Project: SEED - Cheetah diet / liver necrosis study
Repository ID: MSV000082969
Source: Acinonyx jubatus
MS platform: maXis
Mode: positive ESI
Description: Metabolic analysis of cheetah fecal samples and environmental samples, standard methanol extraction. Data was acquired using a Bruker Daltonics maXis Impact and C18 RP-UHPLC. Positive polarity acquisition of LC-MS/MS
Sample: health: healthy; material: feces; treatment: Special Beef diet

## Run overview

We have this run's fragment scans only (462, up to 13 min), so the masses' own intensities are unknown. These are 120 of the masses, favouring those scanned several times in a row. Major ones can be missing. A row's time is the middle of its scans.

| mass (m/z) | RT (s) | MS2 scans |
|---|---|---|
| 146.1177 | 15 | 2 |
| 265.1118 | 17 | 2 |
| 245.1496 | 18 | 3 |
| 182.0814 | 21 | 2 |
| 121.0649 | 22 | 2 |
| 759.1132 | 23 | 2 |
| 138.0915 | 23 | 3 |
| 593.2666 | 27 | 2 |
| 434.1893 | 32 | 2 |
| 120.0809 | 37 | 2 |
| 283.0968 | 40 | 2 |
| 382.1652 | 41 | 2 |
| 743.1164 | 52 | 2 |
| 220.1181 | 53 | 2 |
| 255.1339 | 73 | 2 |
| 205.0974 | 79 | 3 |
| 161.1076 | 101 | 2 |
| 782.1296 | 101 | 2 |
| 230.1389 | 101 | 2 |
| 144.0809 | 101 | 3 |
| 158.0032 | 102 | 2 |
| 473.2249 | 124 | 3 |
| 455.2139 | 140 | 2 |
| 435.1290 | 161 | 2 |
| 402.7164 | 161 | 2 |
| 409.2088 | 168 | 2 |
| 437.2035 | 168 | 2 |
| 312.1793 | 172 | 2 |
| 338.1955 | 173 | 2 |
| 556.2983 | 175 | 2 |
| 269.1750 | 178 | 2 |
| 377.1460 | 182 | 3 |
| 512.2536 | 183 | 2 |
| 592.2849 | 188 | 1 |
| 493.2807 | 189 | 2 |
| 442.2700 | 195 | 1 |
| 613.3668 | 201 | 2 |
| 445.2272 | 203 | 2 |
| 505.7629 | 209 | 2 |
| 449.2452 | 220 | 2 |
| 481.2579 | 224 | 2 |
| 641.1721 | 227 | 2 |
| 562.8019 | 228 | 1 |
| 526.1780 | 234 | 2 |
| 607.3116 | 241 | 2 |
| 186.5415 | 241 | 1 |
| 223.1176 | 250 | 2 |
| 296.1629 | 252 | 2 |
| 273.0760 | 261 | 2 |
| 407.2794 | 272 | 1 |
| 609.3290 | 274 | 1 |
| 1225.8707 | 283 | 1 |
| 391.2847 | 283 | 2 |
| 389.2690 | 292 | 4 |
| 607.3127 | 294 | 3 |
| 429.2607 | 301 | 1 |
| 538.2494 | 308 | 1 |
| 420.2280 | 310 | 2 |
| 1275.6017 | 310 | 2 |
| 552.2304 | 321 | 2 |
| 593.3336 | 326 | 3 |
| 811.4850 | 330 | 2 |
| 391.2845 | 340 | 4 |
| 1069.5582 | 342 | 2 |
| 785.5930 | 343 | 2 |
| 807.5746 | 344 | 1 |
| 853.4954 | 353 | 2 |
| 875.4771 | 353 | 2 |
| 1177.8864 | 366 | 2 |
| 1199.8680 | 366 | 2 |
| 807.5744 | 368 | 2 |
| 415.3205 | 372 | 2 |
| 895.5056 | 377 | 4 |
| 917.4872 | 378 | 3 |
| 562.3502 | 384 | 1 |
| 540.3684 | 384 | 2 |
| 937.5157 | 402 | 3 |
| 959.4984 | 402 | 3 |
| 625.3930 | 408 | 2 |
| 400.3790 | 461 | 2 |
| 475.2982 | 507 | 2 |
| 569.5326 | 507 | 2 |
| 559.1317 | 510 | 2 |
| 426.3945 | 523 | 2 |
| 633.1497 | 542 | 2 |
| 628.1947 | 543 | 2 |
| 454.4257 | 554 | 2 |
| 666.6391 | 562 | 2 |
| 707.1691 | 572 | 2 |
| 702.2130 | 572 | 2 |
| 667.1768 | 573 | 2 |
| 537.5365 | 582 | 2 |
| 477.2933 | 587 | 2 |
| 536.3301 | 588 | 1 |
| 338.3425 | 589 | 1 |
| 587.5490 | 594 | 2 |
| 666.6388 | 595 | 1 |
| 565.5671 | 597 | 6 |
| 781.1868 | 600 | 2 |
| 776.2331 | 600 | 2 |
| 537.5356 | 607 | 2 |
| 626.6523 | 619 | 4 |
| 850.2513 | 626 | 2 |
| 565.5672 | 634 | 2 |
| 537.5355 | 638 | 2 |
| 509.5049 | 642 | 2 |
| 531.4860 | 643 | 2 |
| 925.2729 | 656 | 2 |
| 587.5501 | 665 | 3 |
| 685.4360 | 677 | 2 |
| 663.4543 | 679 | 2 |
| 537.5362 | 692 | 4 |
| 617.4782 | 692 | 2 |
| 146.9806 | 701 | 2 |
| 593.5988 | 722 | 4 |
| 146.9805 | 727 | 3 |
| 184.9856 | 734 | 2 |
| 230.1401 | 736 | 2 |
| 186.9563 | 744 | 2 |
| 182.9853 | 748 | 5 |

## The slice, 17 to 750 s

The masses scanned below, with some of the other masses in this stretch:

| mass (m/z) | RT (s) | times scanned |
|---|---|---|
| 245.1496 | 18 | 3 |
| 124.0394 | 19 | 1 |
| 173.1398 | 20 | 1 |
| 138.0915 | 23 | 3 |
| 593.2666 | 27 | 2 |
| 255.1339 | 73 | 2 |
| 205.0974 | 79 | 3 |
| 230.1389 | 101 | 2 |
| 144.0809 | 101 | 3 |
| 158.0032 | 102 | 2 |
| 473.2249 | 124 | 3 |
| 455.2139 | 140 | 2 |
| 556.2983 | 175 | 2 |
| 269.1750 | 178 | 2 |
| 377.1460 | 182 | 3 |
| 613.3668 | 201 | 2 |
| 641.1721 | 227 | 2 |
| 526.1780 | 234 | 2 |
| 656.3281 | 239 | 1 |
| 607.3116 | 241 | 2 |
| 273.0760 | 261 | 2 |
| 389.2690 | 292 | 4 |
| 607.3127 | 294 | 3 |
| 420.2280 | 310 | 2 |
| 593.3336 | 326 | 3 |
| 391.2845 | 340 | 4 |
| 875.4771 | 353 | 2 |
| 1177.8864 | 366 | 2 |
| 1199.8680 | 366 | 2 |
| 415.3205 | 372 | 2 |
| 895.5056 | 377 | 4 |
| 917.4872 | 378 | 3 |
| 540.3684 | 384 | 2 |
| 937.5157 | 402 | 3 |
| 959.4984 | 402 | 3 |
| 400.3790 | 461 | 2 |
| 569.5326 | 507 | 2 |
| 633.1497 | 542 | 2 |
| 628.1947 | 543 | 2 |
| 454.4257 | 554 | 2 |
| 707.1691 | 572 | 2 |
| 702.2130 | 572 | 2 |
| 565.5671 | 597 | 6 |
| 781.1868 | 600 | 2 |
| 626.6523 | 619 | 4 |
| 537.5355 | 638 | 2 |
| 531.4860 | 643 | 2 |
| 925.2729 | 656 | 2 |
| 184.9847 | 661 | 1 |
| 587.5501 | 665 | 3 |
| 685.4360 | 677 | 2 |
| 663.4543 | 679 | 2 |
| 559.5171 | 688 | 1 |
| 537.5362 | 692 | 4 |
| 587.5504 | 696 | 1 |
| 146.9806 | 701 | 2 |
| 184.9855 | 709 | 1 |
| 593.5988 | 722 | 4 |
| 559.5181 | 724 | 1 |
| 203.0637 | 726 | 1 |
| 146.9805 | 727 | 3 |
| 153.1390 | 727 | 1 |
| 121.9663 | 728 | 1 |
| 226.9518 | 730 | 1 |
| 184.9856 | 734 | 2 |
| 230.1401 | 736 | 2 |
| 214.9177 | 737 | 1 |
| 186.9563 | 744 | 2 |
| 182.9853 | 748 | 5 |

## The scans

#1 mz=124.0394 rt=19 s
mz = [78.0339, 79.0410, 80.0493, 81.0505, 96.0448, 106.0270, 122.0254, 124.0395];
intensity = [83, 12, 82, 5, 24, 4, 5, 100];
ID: C6H5NO2, seen as [M+H]+. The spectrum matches nicotinic acid, O=C(O)c1cccnc1 (MSI level 2). Class: Organoheterocyclic compounds / Pyridines and derivatives.
Peaks: 124.0395 precursor; 96.0448 C5H6NO+; 80.0493 C5H6N+; 78.0339 C5H4N+

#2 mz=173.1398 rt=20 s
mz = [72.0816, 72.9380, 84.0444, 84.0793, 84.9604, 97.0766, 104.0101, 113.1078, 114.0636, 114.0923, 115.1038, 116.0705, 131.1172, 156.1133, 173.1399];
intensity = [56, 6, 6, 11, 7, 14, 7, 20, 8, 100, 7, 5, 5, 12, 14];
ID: Ion C7H17N4O+, likely [M+H]+ of C7H16N4O; structure open.
Ranked candidates for C7H16N4O [M+H]+: Acetylagmatine, CC(=O)NCCCCNC(=N)N, p=0.28; none of these, p=0.72
Peaks: 173.1399 precursor; 156.1133 C7H14N3O+; 131.1172 C6H15N2O+; 114.0923 C6H12NO+; 113.1078 C6H13N2+; 97.0766 C5H9N2+; 84.0444 C4H6NO+; 72.0816 C4H10N+

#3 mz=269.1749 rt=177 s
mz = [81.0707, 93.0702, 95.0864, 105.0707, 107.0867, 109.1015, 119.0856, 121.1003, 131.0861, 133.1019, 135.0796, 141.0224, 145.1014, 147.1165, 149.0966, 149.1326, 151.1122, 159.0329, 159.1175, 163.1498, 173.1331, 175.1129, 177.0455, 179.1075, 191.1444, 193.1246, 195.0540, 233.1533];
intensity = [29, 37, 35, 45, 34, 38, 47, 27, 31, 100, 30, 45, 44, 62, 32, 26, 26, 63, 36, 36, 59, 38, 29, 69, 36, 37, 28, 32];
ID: Ion formula C15H25O4+; adduct and structure open. Likely class: Prenol lipids.
Ranked candidates for C15H24O4 [M+H]+: Deoxydihydro-artemisinin, CC1CCC2C(C)C(O)OC3OC4(C)CCC1C32O4, p=0.06; CC1CCC2C(C)COC3OC4(C)CCC1C32OO4, p=0.04; none of these, p=0.90
Peaks: 233.1533 C15H21O2+; 179.1075 C11H15O2+; 175.1129 C12H15O+; 173.1331 C13H17+; 159.1175 C12H15+; 151.1122 C10H15O+; 149.1326 C11H17+; 149.0966 C10H13O+; 147.1165 C11H15+; 145.1014 C11H13+; 133.1019 C10H13+; 131.0861 C10H11+; 119.0856 C9H11+; 109.1015 C8H13+; 107.0867 C8H11+; 105.0707 C8H9+; 95.0864 C7H11+; 93.0702 C7H9+; 81.0707 C6H9+

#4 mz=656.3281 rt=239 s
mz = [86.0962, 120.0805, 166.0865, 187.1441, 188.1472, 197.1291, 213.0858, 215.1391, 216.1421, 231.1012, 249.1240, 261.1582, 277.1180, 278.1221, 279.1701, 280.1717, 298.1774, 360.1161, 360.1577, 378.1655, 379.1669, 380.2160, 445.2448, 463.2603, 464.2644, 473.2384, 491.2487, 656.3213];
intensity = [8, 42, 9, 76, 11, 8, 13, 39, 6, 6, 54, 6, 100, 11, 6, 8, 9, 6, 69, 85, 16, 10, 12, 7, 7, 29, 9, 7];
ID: Ion C33H46N5O9+, likely [M+H]+ of C33H45N5O9; structure open. Likely class: Carboxylic acids and derivatives.
Ranked candidates for C33H45N5O9 [M+H]+: CCC(C)C(NC(=O)C(NC(=O)C(CCC(=O)O)NC(=O)C(N)Cc1ccccc1)C(C)O)C(=O)NC(Cc1ccccc1)C(=O)O (in silico), p=0.12; CC(C)CC(NC(=O)C(NC(=O)C(CCC(=O)O)NC(=O)C(N)Cc1ccccc1)C(C)O)C(=O)NC(Cc1ccccc1)C(=O)O (in silico), p=0.07; none of these, p=0.81
Peaks: 473.2384 C21H35N3O9+•; 464.2644 C25H38NO7+; 463.2603 C28H35N2O4+; 378.1655 C18H24N3O6+; 360.1161 C12H18N5O8+; 298.1774 C14H24N3O4+; 279.1701 C15H23N2O3+; 277.1180 C14H17N2O4+; 249.1240 C13H17N2O3+; 231.1012 C14H15O3+; 215.1391 C10H19N2O3+; 213.0858 C7H11N5O3+•; 197.1291 C10H17N2O2+; 187.1441 C9H19N2O2+; 166.0865 C9H12NO2+; 120.0805 C8H10N+; 86.0962 C5H12N+

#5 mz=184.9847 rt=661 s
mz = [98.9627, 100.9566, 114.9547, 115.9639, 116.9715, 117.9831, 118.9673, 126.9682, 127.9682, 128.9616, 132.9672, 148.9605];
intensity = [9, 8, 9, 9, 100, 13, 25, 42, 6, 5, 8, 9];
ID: Reads as inorganic or metal-containing ion.

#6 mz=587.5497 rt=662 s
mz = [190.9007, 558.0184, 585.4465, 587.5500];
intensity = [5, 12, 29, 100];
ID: Reads as inorganic or metal-containing ion. A better scan would help confirm this.

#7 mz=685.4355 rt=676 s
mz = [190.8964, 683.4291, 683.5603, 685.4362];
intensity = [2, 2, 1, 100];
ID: Ion formula C42H63NaO4P+; adduct and structure open. This ion alone may not settle the call.

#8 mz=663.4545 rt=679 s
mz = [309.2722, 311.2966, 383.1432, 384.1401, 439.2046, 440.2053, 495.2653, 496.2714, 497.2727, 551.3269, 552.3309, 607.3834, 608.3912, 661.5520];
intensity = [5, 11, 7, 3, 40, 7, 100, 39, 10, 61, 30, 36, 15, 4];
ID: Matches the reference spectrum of Tris(2,4-di-tert-butylphenyl)phosphate. Formula C42H63O4P, ion [M+H]+, structure CC(C)(C)c1ccc(OP(=O)(Oc2ccc(C(C)(C)C)cc2C(C)(C)C)Oc2ccc(C(C)(C)C)cc2C(C)(C)C)c(C(C)(C)C)c1. Compound class: Organic acids and derivatives / Organic phosphoric acids and derivatives.
Peaks: 495.2653 C30H40O4P+; 439.2046 C26H32O4P+

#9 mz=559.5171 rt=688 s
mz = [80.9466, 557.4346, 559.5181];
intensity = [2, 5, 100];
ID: Reads as inorganic or metal-containing ion. A better scan would help confirm this.

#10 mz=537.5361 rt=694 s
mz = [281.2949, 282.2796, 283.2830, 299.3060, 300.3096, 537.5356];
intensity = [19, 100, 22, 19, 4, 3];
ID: [M+H]+ of C34H68N2O2; a weak lead is N-[2-(hexadecanoylamino)ethyl]hexadecanamide, CCCCCCCCCCCCCCCC(=O)NCCNC(=O)CCCCCCCCCCCCCCC or something close to it. Likely class: Fatty Acyls.
Peaks: 537.5356 precursor; 299.3060 C18H39N2O+; 282.2796 C18H36NO+; 281.2949 C18H37N2+

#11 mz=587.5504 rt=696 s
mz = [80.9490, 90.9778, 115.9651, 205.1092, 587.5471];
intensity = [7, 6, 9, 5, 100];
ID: Reads as inorganic or metal-containing ion.

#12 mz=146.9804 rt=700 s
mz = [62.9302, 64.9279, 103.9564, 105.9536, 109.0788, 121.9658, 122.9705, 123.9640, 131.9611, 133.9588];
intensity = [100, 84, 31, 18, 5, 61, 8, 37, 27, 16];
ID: Reads as inorganic or metal-containing ion.

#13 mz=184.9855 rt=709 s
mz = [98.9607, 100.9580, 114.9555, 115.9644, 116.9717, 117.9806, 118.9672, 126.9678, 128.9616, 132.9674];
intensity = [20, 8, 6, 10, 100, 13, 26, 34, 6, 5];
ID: Reads as inorganic or metal-containing ion.

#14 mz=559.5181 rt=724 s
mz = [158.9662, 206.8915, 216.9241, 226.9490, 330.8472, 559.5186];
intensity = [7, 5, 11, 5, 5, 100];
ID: Reads as inorganic or metal-containing ion.

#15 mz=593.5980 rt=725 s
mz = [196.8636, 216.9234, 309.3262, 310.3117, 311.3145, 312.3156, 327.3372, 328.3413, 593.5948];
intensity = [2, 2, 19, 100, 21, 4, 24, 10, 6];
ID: Best ion formula, uncertain: C38H77N2O2+. The call may need more than this one scan.
Ranked candidates for C38H76N2O2 [M+H]+: CCCCCCCCCCCCCCCCCC(=O)NCCNC(=O)CCCCCCCCCCCCCCCCC, p=0.52; N-(2-aminoethyl)-N-octadecanoyloctadecanamide, CCCCCCCCCCCCCCCCCC(=O)N(CCN)C(=O)CCCCCCCCCCCCCCCCC, p=0.03; none of these, p=0.45
Peaks: 593.5948 precursor; 327.3372 C20H43N2O+; 310.3117 C20H40NO+; 309.3262 C20H41N2+

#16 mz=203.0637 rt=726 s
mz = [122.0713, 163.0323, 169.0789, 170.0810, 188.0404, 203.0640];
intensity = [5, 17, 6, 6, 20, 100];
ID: Ion formula C11H11N2S+; adduct and structure open.
Ranked candidates: 1,6-dimethyl-[1,3]thiazolo[3,2-a]benzimidazole, Cc1ccc2c(c1)nc1scc(C)n12 as [M+H]+, p=0.05; 1,4-dimethyl-[1,3]thiazolo[3,2-a]benzimidazol-4-ium, Cc1csc2n1c1ccccc1[n+]2C as [M]+, p=0.04; 3-methyl-4H-[1,3]thiazino[3,2-a]benzimidazole, CC1=CSc2nc3ccccc3n2C1 as [M+H]+, p=0.04; none of these, p=0.87
Peaks: 203.0640 precursor; 188.0404 C10H8N2S+•; 163.0323 C8H7N2S+

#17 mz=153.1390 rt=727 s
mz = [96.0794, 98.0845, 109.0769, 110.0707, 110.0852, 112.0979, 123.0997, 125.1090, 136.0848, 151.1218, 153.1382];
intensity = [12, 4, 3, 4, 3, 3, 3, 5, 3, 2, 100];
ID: Ion formula C9H17N2+; adduct and structure open. A better scan would help confirm this.

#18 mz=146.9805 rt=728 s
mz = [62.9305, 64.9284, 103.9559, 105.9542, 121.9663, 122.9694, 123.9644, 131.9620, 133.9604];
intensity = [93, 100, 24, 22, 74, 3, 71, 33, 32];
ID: Reads as inorganic or metal-containing ion.

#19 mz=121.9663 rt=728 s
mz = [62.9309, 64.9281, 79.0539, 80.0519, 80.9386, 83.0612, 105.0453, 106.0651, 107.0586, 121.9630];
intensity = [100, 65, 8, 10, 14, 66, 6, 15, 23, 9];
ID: Reads as inorganic or metal-containing ion.

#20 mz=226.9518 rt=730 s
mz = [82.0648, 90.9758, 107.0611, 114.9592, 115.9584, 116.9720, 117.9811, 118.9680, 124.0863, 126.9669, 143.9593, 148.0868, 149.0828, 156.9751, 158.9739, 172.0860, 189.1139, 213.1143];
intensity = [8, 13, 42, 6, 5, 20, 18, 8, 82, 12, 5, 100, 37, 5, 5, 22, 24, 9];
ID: Reads as salt cluster ion. A better scan would help confirm this.

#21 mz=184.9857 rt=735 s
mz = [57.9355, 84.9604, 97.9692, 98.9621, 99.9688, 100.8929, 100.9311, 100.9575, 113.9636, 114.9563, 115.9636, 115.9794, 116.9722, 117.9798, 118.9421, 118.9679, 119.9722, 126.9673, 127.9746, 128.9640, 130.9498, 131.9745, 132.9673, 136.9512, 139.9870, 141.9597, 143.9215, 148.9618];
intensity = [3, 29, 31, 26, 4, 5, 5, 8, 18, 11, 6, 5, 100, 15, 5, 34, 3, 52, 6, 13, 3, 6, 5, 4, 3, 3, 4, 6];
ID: Reads as inorganic or metal-containing ion.

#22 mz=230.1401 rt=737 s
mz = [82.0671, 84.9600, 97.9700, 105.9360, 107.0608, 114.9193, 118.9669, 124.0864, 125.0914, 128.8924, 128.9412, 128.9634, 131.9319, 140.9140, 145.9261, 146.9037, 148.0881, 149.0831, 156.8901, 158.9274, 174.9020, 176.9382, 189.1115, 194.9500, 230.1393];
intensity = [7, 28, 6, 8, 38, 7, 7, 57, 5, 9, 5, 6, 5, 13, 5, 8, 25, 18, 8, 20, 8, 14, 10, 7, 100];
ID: Best ion formula, uncertain: C12H16N5+. A better scan would help confirm this.

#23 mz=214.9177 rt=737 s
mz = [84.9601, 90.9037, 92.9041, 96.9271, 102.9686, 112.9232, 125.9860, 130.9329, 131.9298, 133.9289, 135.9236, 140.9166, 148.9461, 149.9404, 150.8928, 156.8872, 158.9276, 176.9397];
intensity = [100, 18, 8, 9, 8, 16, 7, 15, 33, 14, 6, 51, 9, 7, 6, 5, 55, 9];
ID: Reads as inorganic or metal-containing ion.

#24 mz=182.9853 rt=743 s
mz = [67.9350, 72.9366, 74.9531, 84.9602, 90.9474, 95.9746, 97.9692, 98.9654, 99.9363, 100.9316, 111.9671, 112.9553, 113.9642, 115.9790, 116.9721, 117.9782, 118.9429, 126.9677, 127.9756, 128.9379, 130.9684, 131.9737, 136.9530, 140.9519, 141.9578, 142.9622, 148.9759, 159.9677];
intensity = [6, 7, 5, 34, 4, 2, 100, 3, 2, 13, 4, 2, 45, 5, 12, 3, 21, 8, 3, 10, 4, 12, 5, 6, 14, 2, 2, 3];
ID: Reads as inorganic or metal-containing ion.

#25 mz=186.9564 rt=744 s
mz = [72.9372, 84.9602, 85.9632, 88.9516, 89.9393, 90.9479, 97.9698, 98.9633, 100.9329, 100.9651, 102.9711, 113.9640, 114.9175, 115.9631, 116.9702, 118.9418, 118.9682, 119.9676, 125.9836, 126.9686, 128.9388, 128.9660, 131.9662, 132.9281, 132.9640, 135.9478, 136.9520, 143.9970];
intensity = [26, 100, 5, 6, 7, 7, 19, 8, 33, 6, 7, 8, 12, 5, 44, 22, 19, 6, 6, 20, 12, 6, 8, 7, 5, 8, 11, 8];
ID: Reads as inorganic or metal-containing ion.

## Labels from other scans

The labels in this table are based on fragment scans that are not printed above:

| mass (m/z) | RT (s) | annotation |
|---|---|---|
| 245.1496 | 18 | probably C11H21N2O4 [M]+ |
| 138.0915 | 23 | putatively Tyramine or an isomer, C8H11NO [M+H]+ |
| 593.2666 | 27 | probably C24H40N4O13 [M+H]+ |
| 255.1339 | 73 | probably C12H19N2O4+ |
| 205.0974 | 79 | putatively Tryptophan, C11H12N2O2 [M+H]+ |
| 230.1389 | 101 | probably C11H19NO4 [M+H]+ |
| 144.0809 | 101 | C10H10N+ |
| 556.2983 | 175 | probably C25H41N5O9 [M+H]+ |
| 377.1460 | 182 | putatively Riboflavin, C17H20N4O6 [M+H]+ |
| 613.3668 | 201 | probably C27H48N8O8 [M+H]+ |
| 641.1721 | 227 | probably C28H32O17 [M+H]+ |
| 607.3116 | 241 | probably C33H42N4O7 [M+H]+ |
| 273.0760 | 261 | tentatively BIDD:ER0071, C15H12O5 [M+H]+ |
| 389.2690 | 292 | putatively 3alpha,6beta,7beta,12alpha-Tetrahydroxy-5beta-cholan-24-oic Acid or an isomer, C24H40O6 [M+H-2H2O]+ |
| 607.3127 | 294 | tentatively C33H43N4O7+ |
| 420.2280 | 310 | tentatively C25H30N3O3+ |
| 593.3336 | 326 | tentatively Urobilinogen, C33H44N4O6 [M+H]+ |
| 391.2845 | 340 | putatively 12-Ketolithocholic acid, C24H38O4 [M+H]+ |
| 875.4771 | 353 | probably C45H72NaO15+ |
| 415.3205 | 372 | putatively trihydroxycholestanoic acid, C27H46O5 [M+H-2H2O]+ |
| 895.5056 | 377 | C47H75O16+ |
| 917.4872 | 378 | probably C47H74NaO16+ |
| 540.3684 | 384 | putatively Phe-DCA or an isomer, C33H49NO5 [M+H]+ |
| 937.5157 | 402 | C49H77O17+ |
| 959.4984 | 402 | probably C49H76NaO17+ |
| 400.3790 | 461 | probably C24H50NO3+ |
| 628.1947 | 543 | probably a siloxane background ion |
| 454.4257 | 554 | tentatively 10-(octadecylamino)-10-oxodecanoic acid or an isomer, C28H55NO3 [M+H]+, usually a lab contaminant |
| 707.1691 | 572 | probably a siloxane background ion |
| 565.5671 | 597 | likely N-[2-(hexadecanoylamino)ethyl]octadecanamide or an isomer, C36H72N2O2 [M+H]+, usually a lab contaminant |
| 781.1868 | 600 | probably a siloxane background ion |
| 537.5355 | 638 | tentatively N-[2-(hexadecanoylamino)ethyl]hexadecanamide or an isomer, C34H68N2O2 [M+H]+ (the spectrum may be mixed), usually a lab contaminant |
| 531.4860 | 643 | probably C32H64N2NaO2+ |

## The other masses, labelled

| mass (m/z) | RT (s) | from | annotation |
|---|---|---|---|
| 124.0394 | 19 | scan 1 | putatively nicotinic acid, C6H5NO2 [M+H]+ |
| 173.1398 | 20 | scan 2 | probably C7H16N4O [M+H]+ |
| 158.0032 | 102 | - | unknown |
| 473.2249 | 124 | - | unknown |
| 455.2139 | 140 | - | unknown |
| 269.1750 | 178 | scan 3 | C15H25O4+ |
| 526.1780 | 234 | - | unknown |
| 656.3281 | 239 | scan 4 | probably C33H45N5O9 [M+H]+ |
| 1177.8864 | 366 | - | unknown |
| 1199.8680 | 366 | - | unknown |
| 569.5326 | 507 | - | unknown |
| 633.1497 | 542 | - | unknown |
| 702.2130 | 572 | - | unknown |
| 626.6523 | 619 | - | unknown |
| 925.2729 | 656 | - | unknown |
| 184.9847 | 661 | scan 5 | probably an inorganic or metal-containing ion |
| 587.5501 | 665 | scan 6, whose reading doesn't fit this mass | unknown |
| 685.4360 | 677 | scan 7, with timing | probably [M+Na]+ of the molecule that gives 663.4543 (putatively Tris(2,4-di-tert-butylphenyl)phosphate), usually a lab contaminant |
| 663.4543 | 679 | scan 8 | putatively Tris(2,4-di-tert-butylphenyl)phosphate, C42H63O4P [M+H]+, usually a lab contaminant |
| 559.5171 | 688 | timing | probably [M+Na]+ of the molecule that gives 537.5362 (tentatively N-[2-(hexadecanoylamino)ethyl]hexadecanamide or an isomer), usually a lab contaminant |
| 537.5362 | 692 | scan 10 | tentatively N-[2-(hexadecanoylamino)ethyl]hexadecanamide or an isomer, C34H68N2O2 [M+H]+, usually a lab contaminant |
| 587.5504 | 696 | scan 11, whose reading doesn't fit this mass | unknown |
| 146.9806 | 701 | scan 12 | probably an inorganic or metal-containing ion |
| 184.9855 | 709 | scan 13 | probably an inorganic or metal-containing ion |
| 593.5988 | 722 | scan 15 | tentatively C38H77N2O2+ |
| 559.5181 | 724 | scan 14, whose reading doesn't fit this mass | unknown |
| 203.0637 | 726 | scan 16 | C11H11N2S+ |
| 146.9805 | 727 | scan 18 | probably an inorganic or metal-containing ion |
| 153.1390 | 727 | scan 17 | probably C9H17N2+ |
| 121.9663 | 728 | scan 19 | probably an inorganic or metal-containing ion |
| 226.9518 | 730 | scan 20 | probably a salt cluster ion |
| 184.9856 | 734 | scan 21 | probably an inorganic or metal-containing ion |
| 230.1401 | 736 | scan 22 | tentatively C12H16N5+ |
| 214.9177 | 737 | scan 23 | probably an inorganic or metal-containing ion |
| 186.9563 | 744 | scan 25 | probably an inorganic or metal-containing ion |
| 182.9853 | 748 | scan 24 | probably an inorganic or metal-containing ion |

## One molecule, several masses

- At 679 s, 2 masses probably come from one molecule, putatively Tris(2,4-di-tert-butylphenyl)phosphate (C42H63O4P), usually a lab contaminant: 663.4543 [M+H]+ and 685.4360 [M+Na]+.
- At 692 s, 2 masses probably come from one molecule, tentatively N-[2-(hexadecanoylamino)ethyl]hexadecanamide or an isomer (C34H68N2O2), usually a lab contaminant: 537.5362 [M+H]+ and 559.5171 [M+Na]+.